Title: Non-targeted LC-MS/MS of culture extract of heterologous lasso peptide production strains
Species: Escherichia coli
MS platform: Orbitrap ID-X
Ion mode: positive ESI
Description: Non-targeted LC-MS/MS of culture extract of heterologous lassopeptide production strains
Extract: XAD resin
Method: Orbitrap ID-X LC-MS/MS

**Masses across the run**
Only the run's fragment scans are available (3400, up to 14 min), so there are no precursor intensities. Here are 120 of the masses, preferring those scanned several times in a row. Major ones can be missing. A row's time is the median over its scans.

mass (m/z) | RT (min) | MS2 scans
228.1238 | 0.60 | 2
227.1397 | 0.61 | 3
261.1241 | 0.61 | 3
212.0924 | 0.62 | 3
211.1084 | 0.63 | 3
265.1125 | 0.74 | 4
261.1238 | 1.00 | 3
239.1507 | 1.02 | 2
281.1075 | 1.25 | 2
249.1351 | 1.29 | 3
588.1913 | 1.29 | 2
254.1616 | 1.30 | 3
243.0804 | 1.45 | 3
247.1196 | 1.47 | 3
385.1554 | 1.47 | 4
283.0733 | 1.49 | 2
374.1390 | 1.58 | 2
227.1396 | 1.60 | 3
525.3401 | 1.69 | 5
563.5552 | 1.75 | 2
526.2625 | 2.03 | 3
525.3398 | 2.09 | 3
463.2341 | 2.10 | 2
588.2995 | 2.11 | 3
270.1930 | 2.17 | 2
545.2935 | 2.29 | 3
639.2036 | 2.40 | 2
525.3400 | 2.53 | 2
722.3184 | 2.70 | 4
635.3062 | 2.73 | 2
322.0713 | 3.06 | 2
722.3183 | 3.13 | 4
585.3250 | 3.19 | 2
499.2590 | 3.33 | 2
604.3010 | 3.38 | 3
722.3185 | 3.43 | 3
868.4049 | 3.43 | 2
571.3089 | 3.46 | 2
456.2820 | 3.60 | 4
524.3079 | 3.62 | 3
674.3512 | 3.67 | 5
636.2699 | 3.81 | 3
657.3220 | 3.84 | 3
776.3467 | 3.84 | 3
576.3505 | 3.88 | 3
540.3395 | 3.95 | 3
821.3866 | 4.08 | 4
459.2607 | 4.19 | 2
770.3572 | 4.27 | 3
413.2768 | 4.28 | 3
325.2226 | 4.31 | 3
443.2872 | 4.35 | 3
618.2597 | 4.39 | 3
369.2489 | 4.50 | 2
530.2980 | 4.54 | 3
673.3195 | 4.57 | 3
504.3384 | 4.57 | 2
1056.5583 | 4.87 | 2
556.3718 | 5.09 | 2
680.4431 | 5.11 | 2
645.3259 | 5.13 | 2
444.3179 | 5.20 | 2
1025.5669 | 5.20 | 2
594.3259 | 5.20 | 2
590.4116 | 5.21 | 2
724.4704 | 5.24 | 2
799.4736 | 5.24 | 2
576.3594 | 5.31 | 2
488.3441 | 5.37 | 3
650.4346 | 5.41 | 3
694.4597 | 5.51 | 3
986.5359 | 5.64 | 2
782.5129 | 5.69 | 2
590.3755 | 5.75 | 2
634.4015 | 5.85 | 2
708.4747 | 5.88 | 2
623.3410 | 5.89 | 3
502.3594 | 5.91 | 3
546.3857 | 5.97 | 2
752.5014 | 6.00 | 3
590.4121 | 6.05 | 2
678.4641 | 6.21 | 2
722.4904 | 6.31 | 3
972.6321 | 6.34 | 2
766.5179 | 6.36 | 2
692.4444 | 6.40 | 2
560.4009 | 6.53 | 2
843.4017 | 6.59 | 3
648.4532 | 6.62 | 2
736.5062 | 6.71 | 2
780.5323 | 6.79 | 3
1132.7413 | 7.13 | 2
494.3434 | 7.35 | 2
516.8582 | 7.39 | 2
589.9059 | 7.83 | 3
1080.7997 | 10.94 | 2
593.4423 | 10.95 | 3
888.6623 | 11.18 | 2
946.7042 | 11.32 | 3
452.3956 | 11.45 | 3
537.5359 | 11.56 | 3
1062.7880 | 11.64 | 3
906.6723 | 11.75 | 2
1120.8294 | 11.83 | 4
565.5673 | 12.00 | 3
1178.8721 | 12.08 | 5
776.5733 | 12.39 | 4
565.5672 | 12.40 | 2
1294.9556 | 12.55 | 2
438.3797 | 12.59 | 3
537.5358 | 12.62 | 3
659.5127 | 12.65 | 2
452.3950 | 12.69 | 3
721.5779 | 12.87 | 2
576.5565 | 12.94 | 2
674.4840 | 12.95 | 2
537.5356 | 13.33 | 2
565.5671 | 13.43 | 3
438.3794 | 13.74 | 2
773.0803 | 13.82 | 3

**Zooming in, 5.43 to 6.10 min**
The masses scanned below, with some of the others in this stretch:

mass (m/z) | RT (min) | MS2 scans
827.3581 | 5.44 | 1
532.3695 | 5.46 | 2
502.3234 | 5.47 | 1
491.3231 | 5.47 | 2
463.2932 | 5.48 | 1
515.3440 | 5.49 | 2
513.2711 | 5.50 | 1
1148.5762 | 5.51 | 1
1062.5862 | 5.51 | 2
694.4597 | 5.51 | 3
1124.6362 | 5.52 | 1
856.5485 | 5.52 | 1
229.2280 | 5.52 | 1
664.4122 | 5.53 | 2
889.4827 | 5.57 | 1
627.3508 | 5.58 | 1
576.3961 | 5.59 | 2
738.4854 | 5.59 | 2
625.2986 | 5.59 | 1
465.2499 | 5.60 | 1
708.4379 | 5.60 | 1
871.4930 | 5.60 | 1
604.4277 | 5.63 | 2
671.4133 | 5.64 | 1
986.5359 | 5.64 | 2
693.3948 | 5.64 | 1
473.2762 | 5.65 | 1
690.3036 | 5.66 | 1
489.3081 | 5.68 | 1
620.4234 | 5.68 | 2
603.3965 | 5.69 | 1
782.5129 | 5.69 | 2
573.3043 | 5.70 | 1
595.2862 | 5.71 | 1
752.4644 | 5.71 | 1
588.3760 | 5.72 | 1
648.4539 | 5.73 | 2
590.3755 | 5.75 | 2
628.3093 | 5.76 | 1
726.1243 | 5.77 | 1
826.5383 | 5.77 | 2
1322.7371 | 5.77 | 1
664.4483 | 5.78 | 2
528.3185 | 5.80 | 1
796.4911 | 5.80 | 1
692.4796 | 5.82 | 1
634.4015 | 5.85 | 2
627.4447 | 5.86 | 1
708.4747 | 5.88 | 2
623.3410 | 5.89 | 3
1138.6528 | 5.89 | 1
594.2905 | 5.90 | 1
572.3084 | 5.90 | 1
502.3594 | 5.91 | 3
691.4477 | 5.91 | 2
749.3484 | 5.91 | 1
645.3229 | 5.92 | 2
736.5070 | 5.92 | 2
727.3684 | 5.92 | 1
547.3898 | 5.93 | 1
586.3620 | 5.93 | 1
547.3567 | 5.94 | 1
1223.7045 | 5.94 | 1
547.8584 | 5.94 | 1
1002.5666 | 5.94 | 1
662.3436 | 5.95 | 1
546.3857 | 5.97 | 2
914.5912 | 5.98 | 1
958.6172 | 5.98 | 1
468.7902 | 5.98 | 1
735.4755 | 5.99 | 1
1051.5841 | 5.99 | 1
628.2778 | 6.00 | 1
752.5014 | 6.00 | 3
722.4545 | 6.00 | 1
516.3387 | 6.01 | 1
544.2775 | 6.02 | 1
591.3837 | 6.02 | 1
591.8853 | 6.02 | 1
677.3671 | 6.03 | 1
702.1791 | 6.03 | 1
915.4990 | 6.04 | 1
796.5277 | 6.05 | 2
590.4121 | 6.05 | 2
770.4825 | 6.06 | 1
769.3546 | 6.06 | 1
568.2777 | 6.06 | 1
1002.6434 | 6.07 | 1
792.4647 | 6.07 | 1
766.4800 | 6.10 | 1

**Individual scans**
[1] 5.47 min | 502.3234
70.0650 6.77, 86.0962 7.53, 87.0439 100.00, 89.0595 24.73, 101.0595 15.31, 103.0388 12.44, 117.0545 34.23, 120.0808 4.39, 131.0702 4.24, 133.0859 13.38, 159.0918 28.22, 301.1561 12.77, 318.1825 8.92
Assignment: Likely formula C22H44O11 ([M+NH4]+, ion C22H48NO11+). Class: Carboxylic acids and derivatives.
Peak assignments: m/z 87.0439 C4H7O2+; m/z 89.0595 C4H9O2+; m/z 101.0595 C5H9O2+; m/z 103.0388 C4H7O3+; m/z 117.0545 C5H9O3+; m/z 131.0702 C6H11O3+

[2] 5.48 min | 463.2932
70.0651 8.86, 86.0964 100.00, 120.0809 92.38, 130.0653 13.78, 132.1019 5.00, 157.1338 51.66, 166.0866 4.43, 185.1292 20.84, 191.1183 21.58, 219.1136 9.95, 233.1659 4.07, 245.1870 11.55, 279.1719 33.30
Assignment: Likely formula C24H38N4O5 ([M+H]+, ion C24H39N4O5+). Class: Polypeptides.
Peak assignments: m/z 70.0651 C4H8N+; m/z 86.0964 C5H12N+; m/z 120.0809 C8H10N+; m/z 130.0653 C9H8N+; m/z 132.1019 C6H14NO2+; m/z 157.1338 C8H17N2O+; m/z 166.0866 C9H12NO2+; m/z 185.1292 C9H17N2O2+; m/z 191.1183 C11H15N2O+; m/z 219.1136 C12H15N2O2+; m/z 233.1659 C14H21N2O+; m/z 245.1870 C12H25N2O3+

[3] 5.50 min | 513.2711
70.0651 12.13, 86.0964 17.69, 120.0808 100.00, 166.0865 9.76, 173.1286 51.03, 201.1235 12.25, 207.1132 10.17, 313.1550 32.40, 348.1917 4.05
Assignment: Likely formula C27H36N4O6 ([M+H]+, ion C27H37N4O6+). Class: Polypeptides.
Peak assignments: m/z 70.0651 C4H8N+; m/z 86.0964 C5H12N+; m/z 120.0808 C8H10N+; m/z 166.0865 C9H12NO2+; m/z 173.1286 C8H17N2O2+; m/z 201.1235 C9H17N2O3+; m/z 207.1132 C11H15N2O2+; m/z 313.1550 C18H21N2O3+; m/z 348.1917 C18H26N3O4+
Chance of each structure for C27H36N4O6 [M+H]+: CC(C)CC(NC(=O)C(N)CO)C(=O)NC(Cc1ccccc1)C(=O)NC(Cc1ccccc1)C(=O)O (in silico) (8%); CCC(C)C(NC(=O)C(N)CO)C(=O)NC(Cc1ccccc1)C(=O)NC(Cc1ccccc1)C(=O)O (in silico) (4%); other (88%)

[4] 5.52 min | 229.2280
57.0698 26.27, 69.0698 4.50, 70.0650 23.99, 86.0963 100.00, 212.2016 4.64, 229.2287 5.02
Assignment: Likely formula C13H28N2O ([M+H]+, ion C13H29N2O+).
Peak assignments: m/z 57.0698 C4H9+; m/z 69.0698 C5H9+; m/z 70.0650 C4H8N+; m/z 86.0963 C5H12N+; m/z 212.2016 C13H26NO+ (loss of NH3); m/z 229.2287 C13H29N2O+ (precursor)

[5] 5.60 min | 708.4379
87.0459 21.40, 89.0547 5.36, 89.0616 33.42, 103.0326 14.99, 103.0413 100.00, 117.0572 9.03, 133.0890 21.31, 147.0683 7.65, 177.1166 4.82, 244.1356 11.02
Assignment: The ion is C31H66NO16+.

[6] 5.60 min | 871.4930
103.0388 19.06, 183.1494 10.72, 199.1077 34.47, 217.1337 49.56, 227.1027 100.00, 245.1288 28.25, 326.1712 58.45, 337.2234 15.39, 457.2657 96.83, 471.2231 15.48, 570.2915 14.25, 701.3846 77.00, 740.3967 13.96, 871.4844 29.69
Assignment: Likely formula C43H66N8O11 ([M+H]+, ion C43H67N8O11+).
Peak assignments: m/z 103.0388 C4H7O3+; m/z 183.1494 C10H19N2O+; m/z 199.1077 C9H15N2O3+; m/z 217.1337 C13H17N2O+; m/z 227.1027 C10H15N2O4+; m/z 245.1288 C14H17N2O2+; m/z 740.3967 C37H54N7O9+; m/z 871.4844 C43H67N8O11+ (precursor)

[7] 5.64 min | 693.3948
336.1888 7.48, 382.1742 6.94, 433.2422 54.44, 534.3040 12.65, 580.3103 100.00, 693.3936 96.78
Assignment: Likely formula C35H54N6O7 ([M+Na]+, ion C35H54N6NaO7+).
Peak assignments: m/z 382.1742 C19H25N3NaO4+; m/z 534.3040 C28H41N5NaO4+; m/z 580.3103 C29H43N5NaO6+; m/z 693.3936 C35H54N6NaO7+ (precursor)
Chance of each structure for C35H54N6O7 [M+Na]+: CC(C)CC(NC(=O)C(Cc1ccccc1)NC(=O)C1CCCN1C(=O)C1CCCN1C(=O)C(NC(=O)C(N)C(C)C)C(C)C)C(=O)O (45%); CCC(C)C(NC(=O)C(Cc1ccccc1)NC(=O)C1CCCN1C(=O)C1CCCN1C(=O)C(NC(=O)C(N)C(C)C)C(C)C)C(=O)O (in silico) (5%); other (50%)

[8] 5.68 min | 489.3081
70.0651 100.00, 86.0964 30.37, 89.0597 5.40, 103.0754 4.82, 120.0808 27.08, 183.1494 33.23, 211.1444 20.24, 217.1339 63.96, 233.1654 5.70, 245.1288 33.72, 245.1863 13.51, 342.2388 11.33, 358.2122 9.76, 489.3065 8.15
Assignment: Likely formula C26H40N4O5 ([M+H]+, ion C26H41N4O5+).
Peak assignments: m/z 70.0651 C4H8N+; m/z 86.0964 C5H12N+; m/z 103.0754 C5H11O2+; m/z 120.0808 C8H10N+; m/z 183.1494 C10H19N2O+; m/z 211.1444 C11H19N2O2+; m/z 217.1339 C13H17N2O+; m/z 233.1654 C14H21N2O+; m/z 245.1288 C14H17N2O2+; m/z 245.1863 C12H25N2O3+; m/z 342.2388 C17H32N3O4+; m/z 358.2122 C20H28N3O3+; m/z 489.3065 C26H41N4O5+ (precursor)
Chance of each structure for C26H40N4O5 [M+H]+: CCC(C)C(NC(=O)C(NC(=O)C1CCCN1C(=O)C(N)Cc1ccccc1)C(C)CC)C(=O)O (in silico) (8%); CCC(C)C(NC(=O)C1CCCN1C(=O)C(N)Cc1ccccc1)C(=O)NC(CC(C)C)C(=O)O (in silico) (4%); CCC(C)C(NC(=O)C(CC(C)C)NC(=O)C1CCCN1C(=O)C(N)Cc1ccccc1)C(=O)O (in silico) (3%); other (85%)

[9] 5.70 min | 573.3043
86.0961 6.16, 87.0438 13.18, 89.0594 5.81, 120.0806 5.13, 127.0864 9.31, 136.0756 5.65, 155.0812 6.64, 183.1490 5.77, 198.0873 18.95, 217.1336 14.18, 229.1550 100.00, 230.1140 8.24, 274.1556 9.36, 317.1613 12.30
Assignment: Likely formula C28H40N6O7 ([M+H]+, ion C28H41N6O7+).
Peak assignments: m/z 86.0961 C5H12N+; m/z 87.0438 C4H7O2+; m/z 120.0806 C8H10N+; m/z 127.0864 C6H11N2O+; m/z 136.0756 C8H10NO+; m/z 155.0812 C7H11N2O2+; m/z 183.1490 C10H19N2O+; m/z 198.0873 C8H12N3O3+; m/z 217.1336 C13H17N2O+; m/z 229.1550 C11H21N2O3+; m/z 230.1140 C9H16N3O4+; m/z 274.1556 C15H20N3O2+; m/z 317.1613 C16H21N4O3+

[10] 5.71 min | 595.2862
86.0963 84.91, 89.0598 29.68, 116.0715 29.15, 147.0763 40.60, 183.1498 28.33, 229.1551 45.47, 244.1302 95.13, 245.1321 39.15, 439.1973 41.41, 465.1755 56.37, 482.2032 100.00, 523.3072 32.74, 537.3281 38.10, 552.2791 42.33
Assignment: Elutes with scan 9, and the two masses fit one molecule, C28H40N6O7, as [M+H]+ there and [M+Na]+ here. That would make the ion C28H40N6NaO7+.
Peak assignments: m/z 86.0963 C5H12N+; m/z 116.0715 C5H10NO2+; m/z 147.0763 C5H11N2O3+; m/z 183.1498 C10H19N2O+; m/z 229.1551 C11H21N2O3+; m/z 465.1755 C22H26N4NaO6+; m/z 552.2791 C27H39N5NaO6+ (loss of HNCO)

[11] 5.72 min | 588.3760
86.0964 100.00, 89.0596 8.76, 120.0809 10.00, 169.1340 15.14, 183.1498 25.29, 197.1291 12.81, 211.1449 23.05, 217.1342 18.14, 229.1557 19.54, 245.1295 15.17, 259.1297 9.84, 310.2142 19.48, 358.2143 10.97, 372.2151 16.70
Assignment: Likely formula C31H49N5O6 ([M+H]+, ion C31H50N5O6+).
Peak assignments: m/z 86.0964 C5H12N+; m/z 120.0809 C8H10N+; m/z 169.1340 C9H17N2O+; m/z 183.1498 C10H19N2O+; m/z 197.1291 C10H17N2O2+; m/z 211.1449 C11H19N2O2+; m/z 217.1342 C13H17N2O+; m/z 229.1557 C11H21N2O3+; m/z 245.1295 C14H17N2O2+; m/z 259.1297 C11H19N2O5+; m/z 372.2151 C20H28N4O3+•

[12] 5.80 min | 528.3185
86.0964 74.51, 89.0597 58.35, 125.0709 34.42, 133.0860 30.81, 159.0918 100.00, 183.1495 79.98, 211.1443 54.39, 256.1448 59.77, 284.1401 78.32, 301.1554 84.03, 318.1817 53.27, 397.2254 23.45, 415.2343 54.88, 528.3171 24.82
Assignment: Likely formula C28H41N5O5 ([M+H]+, ion C28H42N5O5+).
Peak assignments: m/z 86.0964 C5H12N+; m/z 125.0709 C6H9N2O+; m/z 159.0918 C10H11N2+; m/z 183.1495 C10H19N2O+; m/z 211.1443 C11H19N2O2+; m/z 256.1448 C15H18N3O+; m/z 284.1401 C16H18N3O2+; m/z 301.1554 C17H21N2O3+; m/z 318.1817 C17H24N3O3+; m/z 415.2343 C22H31N4O4+; m/z 528.3171 C28H42N5O5+ (precursor)

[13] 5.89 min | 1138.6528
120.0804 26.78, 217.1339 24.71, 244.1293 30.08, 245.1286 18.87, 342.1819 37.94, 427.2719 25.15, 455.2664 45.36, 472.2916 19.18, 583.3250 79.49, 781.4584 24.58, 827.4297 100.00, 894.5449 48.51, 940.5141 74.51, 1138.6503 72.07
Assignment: Fragments with one fitting formula: 120.0804 C8H10N+. Possible markers: 120.0804 (phenylalanine immonium).

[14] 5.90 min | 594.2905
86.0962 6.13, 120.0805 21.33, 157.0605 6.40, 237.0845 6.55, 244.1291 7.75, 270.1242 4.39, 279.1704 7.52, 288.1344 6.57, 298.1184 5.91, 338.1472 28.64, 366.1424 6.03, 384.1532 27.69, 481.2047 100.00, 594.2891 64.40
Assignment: Likely formula C29H41N5O7 ([M+Na]+, ion C29H41N5NaO7+).
Peak assignments: m/z 86.0962 C5H12N+; m/z 120.0805 C8H10N+; m/z 157.0605 C6H9N2O3+; m/z 237.0845 C9H14N2NaO4+; m/z 244.1291 C10H18N3O4+; m/z 270.1242 C15H16N3O2+; m/z 279.1704 C15H23N2O3+; m/z 288.1344 C15H18N3O3+; m/z 298.1184 C16H16N3O3+; m/z 481.2047 C23H30N4NaO6+; m/z 594.2891 C29H41N5NaO7+ (precursor)

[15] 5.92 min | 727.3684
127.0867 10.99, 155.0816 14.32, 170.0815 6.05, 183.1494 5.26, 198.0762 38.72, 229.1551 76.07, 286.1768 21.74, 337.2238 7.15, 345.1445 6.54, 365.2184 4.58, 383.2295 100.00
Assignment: Fragments with one fitting formula: 170.0815 C8H12NO3+, 155.0816 C7H11N2O2+, 127.0867 C6H11N2O+.

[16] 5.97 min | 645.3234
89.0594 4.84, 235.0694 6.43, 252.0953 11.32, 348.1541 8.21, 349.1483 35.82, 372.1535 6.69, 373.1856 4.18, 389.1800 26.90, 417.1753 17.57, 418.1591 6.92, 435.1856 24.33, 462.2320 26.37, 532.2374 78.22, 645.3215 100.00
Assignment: Likely formula C29H46N6O9 ([M+Na]+, ion C29H46N6NaO9+).
Peak assignments: m/z 89.0594 C4H9O2+; m/z 252.0953 C9H15N3NaO4+; m/z 372.1535 C17H23N3NaO5+; m/z 418.1591 C18H25N3NaO7+; m/z 435.1856 C18H28N4NaO7+; m/z 462.2320 C20H33N5NaO6+; m/z 532.2374 C23H35N5NaO8+; m/z 645.3215 C29H46N6NaO9+ (precursor)

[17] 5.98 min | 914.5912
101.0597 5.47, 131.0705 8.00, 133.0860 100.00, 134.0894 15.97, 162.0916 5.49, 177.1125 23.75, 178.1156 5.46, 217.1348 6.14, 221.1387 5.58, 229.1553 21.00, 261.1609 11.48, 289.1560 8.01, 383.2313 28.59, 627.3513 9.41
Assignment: Best ion formula, uncertain: C41H88NO20+.
Peak assignments: m/z 101.0597 C5H9O2+; m/z 131.0705 C6H11O3+; m/z 162.0916 C10H12NO+; m/z 177.1125 C8H17O4+; m/z 221.1387 C10H21O5+; m/z 383.2313 C20H33NO6+•

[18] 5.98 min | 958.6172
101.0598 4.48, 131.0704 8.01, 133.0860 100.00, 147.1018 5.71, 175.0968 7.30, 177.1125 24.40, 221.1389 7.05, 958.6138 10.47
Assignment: Fragments with one fitting formula: 147.1018 C7H15O3+, 131.0704 C6H11O3+.

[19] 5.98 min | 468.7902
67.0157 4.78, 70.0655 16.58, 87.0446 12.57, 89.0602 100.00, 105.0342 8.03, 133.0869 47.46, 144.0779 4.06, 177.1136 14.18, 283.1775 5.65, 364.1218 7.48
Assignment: Fragments with one fitting formula: 89.0602 C4H9O2+, 87.0446 C4H7O2+, 70.0655 C4H8N+. Possible markers: 89.0602 (polyethylene glycol unit), 70.0655 (proline immonium).

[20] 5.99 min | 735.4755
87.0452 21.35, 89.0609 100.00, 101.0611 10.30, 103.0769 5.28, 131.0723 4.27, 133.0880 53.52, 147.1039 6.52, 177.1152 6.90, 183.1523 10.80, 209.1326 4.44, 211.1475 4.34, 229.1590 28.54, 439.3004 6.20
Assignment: Best ion formula, uncertain: C34H71O16+. Another ion of the same compound would help confirm this.

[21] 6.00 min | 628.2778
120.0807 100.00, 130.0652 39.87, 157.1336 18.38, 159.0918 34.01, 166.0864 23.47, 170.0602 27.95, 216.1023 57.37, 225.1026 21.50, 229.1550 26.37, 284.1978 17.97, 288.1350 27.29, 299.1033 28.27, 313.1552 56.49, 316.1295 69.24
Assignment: Likely formula C34H37N5O7 ([M+H]+, ion C34H38N5O7+).
Peak assignments: m/z 120.0807 C8H10N+; m/z 130.0652 C9H8N+; m/z 157.1336 C8H17N2O+; m/z 159.0918 C10H11N2+; m/z 166.0864 C9H12NO2+; m/z 170.0602 C11H8NO+; m/z 216.1023 C13H14NO2+; m/z 225.1026 C14H13N2O+; m/z 229.1550 C11H21N2O3+; m/z 284.1978 C14H26N3O3+; m/z 288.1350 C15H18N3O3+; m/z 299.1033 C16H15N2O4+; m/z 313.1552 C18H21N2O3+; m/z 316.1295 C16H18N3O4+

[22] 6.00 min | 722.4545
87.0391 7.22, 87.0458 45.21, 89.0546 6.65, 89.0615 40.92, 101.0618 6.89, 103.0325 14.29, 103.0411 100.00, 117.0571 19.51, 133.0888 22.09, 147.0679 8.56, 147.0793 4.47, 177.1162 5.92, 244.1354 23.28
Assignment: The ion is C32H68NO16+. Class: Carboxylic acids and derivatives.

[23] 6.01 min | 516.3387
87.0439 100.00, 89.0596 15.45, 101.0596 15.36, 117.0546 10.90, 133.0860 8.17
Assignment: Ranked ion formulas (unconfirmed): C23H50NO11+, score 0.65. If right, neutral C23H46O11, [M+NH4]+. If C23H50NO11+: assigned product ions: 117.0546 C5H9O3+, 101.0596 C5H9O2+, 89.0596 C4H9O2+, 87.0439 C4H7O2+.

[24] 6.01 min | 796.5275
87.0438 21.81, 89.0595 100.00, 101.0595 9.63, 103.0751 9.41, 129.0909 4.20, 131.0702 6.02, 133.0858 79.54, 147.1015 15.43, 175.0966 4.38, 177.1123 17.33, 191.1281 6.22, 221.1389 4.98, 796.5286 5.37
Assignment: Likely formula C36H74O17 ([M+NH4]+, ion C36H78NO17+).
Peak assignments: m/z 87.0438 C4H7O2+; m/z 89.0595 C4H9O2+; m/z 101.0595 C5H9O2+; m/z 103.0751 C5H11O2+; m/z 129.0909 C7H13O2+; m/z 131.0702 C6H11O3+; m/z 147.1015 C7H15O3+; m/z 175.0966 C8H15O4+; m/z 177.1123 C8H17O4+; m/z 191.1281 C9H19O4+; m/z 221.1389 C10H21O5+; m/z 796.5286 C36H78NO17+ (precursor)

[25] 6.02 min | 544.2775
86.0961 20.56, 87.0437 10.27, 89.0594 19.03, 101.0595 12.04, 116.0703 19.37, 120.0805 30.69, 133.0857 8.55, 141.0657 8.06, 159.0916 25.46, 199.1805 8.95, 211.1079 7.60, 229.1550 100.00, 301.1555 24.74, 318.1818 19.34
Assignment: Best ion formula, uncertain: C27H38N5O7+.
Peak assignments: m/z 86.0961 C5H12N+; m/z 87.0437 C4H7O2+; m/z 101.0595 C5H9O2+; m/z 116.0703 C5H10NO2+; m/z 120.0805 C8H10N+; m/z 141.0657 C6H9N2O2+; m/z 159.0916 C10H11N2+; m/z 199.1805 C11H23N2O+; m/z 211.1079 C10H15N2O3+; m/z 229.1550 C11H21N2O3+; m/z 301.1555 C17H21N2O3+; m/z 318.1818 C17H24N3O3+

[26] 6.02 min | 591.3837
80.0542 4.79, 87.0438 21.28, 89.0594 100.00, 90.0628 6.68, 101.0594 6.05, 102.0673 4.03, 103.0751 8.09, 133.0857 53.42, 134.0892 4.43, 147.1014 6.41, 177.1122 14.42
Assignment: Fragments with one fitting formula: 147.1014 C7H15O3+, 89.0594 C4H9O2+, 87.0438 C4H7O2+. Possible markers: 89.0594 (polyethylene glycol unit).

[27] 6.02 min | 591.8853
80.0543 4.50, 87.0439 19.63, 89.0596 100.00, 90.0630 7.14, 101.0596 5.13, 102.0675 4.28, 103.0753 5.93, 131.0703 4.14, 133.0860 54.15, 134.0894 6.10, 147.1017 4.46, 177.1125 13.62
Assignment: Fragments with one fitting formula: 103.0753 C5H11O2+, 101.0596 C5H9O2+, 89.0596 C4H9O2+, 87.0439 C4H7O2+. Possible markers: 89.0596 (polyethylene glycol unit).

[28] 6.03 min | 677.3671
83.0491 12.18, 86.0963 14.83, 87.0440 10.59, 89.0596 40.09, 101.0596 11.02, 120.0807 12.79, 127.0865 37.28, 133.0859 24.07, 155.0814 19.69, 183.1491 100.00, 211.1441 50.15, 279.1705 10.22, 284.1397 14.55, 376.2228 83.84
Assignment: Likely formula C36H48N6O7 ([M+H]+, ion C36H49N6O7+). Class: Polypeptides.
Peak assignments: m/z 83.0491 C5H7O+; m/z 86.0963 C5H12N+; m/z 87.0440 C4H7O2+; m/z 101.0596 C5H9O2+; m/z 120.0807 C8H10N+; m/z 127.0865 C6H11N2O+; m/z 155.0814 C7H11N2O2+; m/z 183.1491 C10H19N2O+; m/z 211.1441 C11H19N2O2+; m/z 279.1705 C15H23N2O3+; m/z 284.1397 C16H18N3O2+; m/z 376.2228 C20H30N3O4+

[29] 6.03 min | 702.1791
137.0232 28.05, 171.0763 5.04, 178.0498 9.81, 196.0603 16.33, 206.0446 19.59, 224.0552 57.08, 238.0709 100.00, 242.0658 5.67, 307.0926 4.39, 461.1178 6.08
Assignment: Likely formula C31H31N3O16 ([M+H]+, ion C31H32N3O16+). Class: Benzene and substituted derivatives.
Peak assignments: m/z 137.0232 C7H5O3+; m/z 171.0763 C7H11N2O3+; m/z 178.0498 C9H8NO3+; m/z 196.0603 C9H10NO4+; m/z 206.0446 C10H8NO4+; m/z 224.0552 C10H10NO5+; m/z 238.0709 C11H12NO5+; m/z 242.0658 C10H12NO6+; m/z 307.0926 C14H15N2O6+; m/z 461.1178 C21H21N2O10+
Chance of each structure for C31H31N3O16 [M+H]+: COC(=O)C(COC(=O)C(COC(=O)C(CO)NC(=O)c1cccc(O)c1O)NC(=O)c1cccc(O)c1O)NC(=O)c1cccc(O)c1O (in silico) (22%); other (78%)

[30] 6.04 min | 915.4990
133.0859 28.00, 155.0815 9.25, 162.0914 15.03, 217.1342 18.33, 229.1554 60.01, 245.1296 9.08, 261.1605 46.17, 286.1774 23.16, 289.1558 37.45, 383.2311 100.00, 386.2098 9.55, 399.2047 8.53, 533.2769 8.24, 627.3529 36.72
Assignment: Likely formula C48H66N8O10 ([M+H]+, ion C48H67N8O10+).
Peak assignments: m/z 155.0815 C7H11N2O2+; m/z 162.0914 C10H12NO+; m/z 217.1342 C13H17N2O+; m/z 229.1554 C11H21N2O3+; m/z 245.1296 C14H17N2O2+; m/z 261.1605 C15H21N2O2+; m/z 289.1558 C16H21N2O3+; m/z 383.2311 C19H27N8O+; m/z 386.2098 C22H24N7+

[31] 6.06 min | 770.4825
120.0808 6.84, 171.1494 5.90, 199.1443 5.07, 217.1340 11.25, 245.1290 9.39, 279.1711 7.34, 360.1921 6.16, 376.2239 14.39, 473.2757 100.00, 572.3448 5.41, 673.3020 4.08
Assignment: Likely formula C40H63N7O8 ([M+H]+, ion C40H64N7O8+).
Peak assignments: m/z 120.0808 C8H10N+; m/z 171.1494 C9H19N2O+; m/z 199.1443 C10H19N2O2+; m/z 217.1340 C13H17N2O+; m/z 245.1290 C14H17N2O2+; m/z 279.1711 C15H23N2O3+; m/z 473.2757 C25H37N4O5+; m/z 572.3448 C30H46N5O6+
Chance of each structure for C40H63N7O8 [M+H]+: CC(C)CC(NC(=O)C(Cc1ccccc1)NC(=O)C1CCCN1C(=O)C1CCCN1C(=O)C(NC(=O)C(NC(=O)C(N)C(C)C)C(C)C)C(C)C)C(=O)O (in silico) (14%); other (86%)

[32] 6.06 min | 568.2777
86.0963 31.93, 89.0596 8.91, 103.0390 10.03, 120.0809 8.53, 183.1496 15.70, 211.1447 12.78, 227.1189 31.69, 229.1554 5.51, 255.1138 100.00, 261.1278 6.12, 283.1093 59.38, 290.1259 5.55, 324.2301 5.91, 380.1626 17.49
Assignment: Best ion formula, uncertain: C29H38N5O7+. This spectrum alone may not be enough to confirm it.
Peak assignments: m/z 86.0963 C5H12N+; m/z 103.0390 C4H7O3+; m/z 120.0809 C8H10N+; m/z 183.1496 C10H19N2O+; m/z 211.1447 C11H19N2O2+; m/z 227.1189 C14H15N2O+; m/z 229.1554 C11H21N2O3+; m/z 255.1138 C15H15N2O2+; m/z 261.1278 C19H17O+; m/z 283.1093 C19H13N3+•; m/z 380.1626 C23H24O5+•
Chance of each structure for C29H37N5O7 [M+H]+: O=C1CCC(C(=O)N2CCCC2C(=O)NC(Cc2ccccc2)C(=O)N2CCCC2C(=O)N2CCCC2C(=O)O)N1 (in silico) (11%); other (89%)

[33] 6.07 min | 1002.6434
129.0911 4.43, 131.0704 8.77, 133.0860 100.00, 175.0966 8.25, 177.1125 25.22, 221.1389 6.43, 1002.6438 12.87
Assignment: Fragments with one fitting formula: 131.0704 C6H11O3+.

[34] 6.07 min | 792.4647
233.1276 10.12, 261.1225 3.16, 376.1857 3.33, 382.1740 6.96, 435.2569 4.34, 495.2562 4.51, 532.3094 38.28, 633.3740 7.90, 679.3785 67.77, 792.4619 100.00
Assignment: Elutes with scan 31, and together they fit one molecule, C40H63N7O8, as [M+H]+ there and [M+Na]+ here. That would make the ion C40H63N7NaO8+.
Peak assignments: m/z 679.3785 C34H52N6NaO7+; m/z 792.4619 C40H63N7NaO8+ (precursor)

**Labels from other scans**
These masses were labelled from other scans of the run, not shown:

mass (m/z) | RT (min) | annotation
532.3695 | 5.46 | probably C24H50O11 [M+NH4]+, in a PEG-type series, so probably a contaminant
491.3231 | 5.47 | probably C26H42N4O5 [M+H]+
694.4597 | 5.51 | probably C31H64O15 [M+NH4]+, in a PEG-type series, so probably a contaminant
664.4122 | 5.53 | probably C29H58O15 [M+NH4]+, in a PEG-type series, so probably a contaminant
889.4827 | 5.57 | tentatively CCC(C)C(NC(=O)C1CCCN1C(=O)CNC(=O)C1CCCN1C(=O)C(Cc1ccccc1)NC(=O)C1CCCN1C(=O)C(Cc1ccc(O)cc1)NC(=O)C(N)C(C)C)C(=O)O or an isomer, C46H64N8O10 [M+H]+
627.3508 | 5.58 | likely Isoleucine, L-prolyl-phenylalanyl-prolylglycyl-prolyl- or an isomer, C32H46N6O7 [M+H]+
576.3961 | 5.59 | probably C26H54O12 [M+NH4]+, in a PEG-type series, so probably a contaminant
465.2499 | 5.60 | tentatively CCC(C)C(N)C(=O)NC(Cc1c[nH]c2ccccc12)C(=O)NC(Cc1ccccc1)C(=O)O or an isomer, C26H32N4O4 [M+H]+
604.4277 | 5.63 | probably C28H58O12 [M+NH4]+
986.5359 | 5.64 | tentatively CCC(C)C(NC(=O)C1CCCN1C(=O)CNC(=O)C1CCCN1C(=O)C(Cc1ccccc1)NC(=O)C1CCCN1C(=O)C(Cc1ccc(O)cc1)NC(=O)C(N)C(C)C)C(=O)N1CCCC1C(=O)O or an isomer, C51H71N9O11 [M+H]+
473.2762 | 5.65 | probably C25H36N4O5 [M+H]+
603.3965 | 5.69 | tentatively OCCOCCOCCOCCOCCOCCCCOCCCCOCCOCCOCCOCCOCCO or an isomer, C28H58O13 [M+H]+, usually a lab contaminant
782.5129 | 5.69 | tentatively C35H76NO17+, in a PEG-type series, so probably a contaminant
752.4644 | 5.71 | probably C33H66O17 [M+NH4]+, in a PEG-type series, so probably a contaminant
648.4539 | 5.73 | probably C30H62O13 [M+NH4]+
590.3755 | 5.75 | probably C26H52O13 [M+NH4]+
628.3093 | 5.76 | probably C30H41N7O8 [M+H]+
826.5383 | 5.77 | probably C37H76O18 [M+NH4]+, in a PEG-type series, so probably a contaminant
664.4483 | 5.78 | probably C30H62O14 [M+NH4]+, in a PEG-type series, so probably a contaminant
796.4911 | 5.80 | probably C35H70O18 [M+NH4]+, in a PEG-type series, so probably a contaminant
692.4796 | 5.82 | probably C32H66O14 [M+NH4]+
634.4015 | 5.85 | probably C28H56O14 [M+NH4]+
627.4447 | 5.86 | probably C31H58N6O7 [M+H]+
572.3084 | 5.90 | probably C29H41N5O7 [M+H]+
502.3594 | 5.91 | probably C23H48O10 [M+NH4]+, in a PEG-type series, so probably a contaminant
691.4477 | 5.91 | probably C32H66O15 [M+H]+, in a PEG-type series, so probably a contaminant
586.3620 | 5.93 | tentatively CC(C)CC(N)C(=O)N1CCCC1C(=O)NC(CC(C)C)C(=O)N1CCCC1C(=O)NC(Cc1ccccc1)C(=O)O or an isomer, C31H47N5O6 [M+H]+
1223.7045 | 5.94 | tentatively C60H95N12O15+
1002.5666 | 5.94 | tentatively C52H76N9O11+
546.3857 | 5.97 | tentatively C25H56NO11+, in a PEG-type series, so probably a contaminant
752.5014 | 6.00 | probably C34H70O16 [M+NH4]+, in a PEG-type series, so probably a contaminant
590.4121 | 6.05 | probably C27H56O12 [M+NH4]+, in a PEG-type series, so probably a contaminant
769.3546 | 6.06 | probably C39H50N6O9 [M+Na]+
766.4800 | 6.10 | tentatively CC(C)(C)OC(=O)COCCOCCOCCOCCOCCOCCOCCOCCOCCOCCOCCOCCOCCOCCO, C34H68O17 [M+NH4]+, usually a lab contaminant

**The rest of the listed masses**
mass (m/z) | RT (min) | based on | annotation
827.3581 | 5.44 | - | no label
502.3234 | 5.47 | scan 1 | probably C22H44O11 [M+NH4]+
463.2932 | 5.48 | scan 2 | probably C24H38N4O5 [M+H]+
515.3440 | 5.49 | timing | probably [M+H]+ of the molecule that gives 532.3695 (C24H50O11), in a PEG-type series, so probably a contaminant
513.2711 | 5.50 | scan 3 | probably C27H36N4O6 [M+H]+
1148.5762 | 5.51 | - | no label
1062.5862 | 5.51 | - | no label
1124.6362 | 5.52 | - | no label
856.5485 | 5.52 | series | likely an ethoxylated polymer, one of a series 44.026 Da apart in neutral mass
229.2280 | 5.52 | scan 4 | probably C13H28N2O [M+H]+
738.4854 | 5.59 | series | likely an ethoxylated polymer, one of a series 44.026 Da apart in neutral mass
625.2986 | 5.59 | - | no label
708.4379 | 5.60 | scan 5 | C31H66NO16+, in a PEG-type series, so probably a contaminant
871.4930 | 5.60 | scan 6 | probably C43H66N8O11 [M+H]+
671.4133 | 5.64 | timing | probably [M+H]+ of the molecule that gives 693.3948 (C35H54N6O7)
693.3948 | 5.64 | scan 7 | probably C35H54N6O7 [M+Na]+
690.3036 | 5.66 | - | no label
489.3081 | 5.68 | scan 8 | probably C26H40N4O5 [M+H]+
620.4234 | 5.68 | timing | probably [M+NH4]+ of the molecule that gives 603.3965 (tentatively OCCOCCOCCOCCOCCOCCCCOCCCCOCCOCCOCCOCCOCCO or an isomer), usually a lab contaminant
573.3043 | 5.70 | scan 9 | probably C28H40N6O7 [M+H]+
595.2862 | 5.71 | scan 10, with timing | probably [M+Na]+ of the molecule that gives 573.3043 (C28H40N6O7)
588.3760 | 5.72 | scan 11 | probably C31H49N5O6 [M+H]+
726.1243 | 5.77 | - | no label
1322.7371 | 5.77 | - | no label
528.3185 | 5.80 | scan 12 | probably C28H41N5O5 [M+H]+
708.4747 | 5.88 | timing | probably [M+NH4]+ of the molecule that gives 691.4477 (C32H66O15), in a PEG-type series, so probably a contaminant
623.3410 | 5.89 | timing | probably [M+H]+ of the molecule that gives 645.3229 (C29H46N6O9)
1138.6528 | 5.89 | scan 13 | no label
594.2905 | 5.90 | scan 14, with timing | probably [M+Na]+ of the molecule that gives 572.3084 (C29H41N5O7)
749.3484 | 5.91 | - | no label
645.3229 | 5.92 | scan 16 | probably C29H46N6O9 [M+Na]+
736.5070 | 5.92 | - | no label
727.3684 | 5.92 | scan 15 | no label
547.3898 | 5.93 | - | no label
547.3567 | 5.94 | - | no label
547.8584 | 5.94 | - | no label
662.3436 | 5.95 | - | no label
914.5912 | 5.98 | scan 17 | tentatively C41H88NO20+
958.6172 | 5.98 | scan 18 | no label
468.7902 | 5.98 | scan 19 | no label
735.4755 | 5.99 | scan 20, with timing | probably [M+H]+ of the molecule that gives 752.5014 (C34H70O16), in a PEG-type series, so probably a contaminant
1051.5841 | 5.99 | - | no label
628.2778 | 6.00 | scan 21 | probably C34H37N5O7 [M+H]+
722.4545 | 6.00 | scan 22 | C32H68NO16+
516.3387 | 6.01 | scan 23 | no label
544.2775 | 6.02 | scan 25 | tentatively C27H38N5O7+
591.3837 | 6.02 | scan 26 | no label
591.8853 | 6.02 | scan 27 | no label
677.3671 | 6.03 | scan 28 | probably C36H48N6O7 [M+H]+
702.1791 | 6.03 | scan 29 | probably C31H31N3O16 [M+H]+
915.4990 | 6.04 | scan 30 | probably C48H66N8O10 [M+H]+
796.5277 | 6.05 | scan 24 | probably C36H74O17 [M+NH4]+, in a PEG-type series, so probably a contaminant
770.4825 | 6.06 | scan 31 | probably C40H63N7O8 [M+H]+
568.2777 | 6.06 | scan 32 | tentatively C29H38N5O7+
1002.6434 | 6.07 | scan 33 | no label
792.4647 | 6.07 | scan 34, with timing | probably [M+Na]+ of the molecule that gives 770.4825 (C40H63N7O8)

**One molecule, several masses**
- At 5.46 min, 2 masses probably come from one molecule, C24H50O11, in a PEG-type series, so probably a contaminant: 532.3695 [M+NH4]+ and 515.3440 [M+H]+.
- At 5.64 min, 2 masses probably come from one molecule, C35H54N6O7: 693.3948 [M+Na]+ and 671.4133 [M+H]+.
- At 5.69 min, 2 masses probably come from one molecule, tentatively OCCOCCOCCOCCOCCOCCCCOCCCCOCCOCCOCCOCCOCCO or an isomer (C28H58O13), usually a lab contaminant: 603.3965 [M+H]+ and 620.4234 [M+NH4]+.
- At 5.70 min, 2 masses probably come from one molecule, C28H40N6O7: 573.3043 [M+H]+ and 595.2862 [M+Na]+.
- At 5.90 min, 2 masses probably come from one molecule, C29H41N5O7: 572.3084 [M+H]+ and 594.2905 [M+Na]+.
- At 5.91 min, 2 masses probably come from one molecule, C32H66O15, in a PEG-type series, so probably a contaminant: 691.4477 [M+H]+ and 708.4747 [M+NH4]+.
- At 5.92 min, 2 masses probably come from one molecule, C29H46N6O9: 645.3229 [M+Na]+ and 623.3410 [M+H]+.
- At 6.00 min, 2 masses probably come from one molecule, C34H70O16, in a PEG-type series, so probably a contaminant: 752.5014 [M+NH4]+ and 735.4755 [M+H]+.
- At 6.06 min, 2 masses probably come from one molecule, C40H63N7O8: 770.4825 [M+H]+ and 792.4647 [M+Na]+.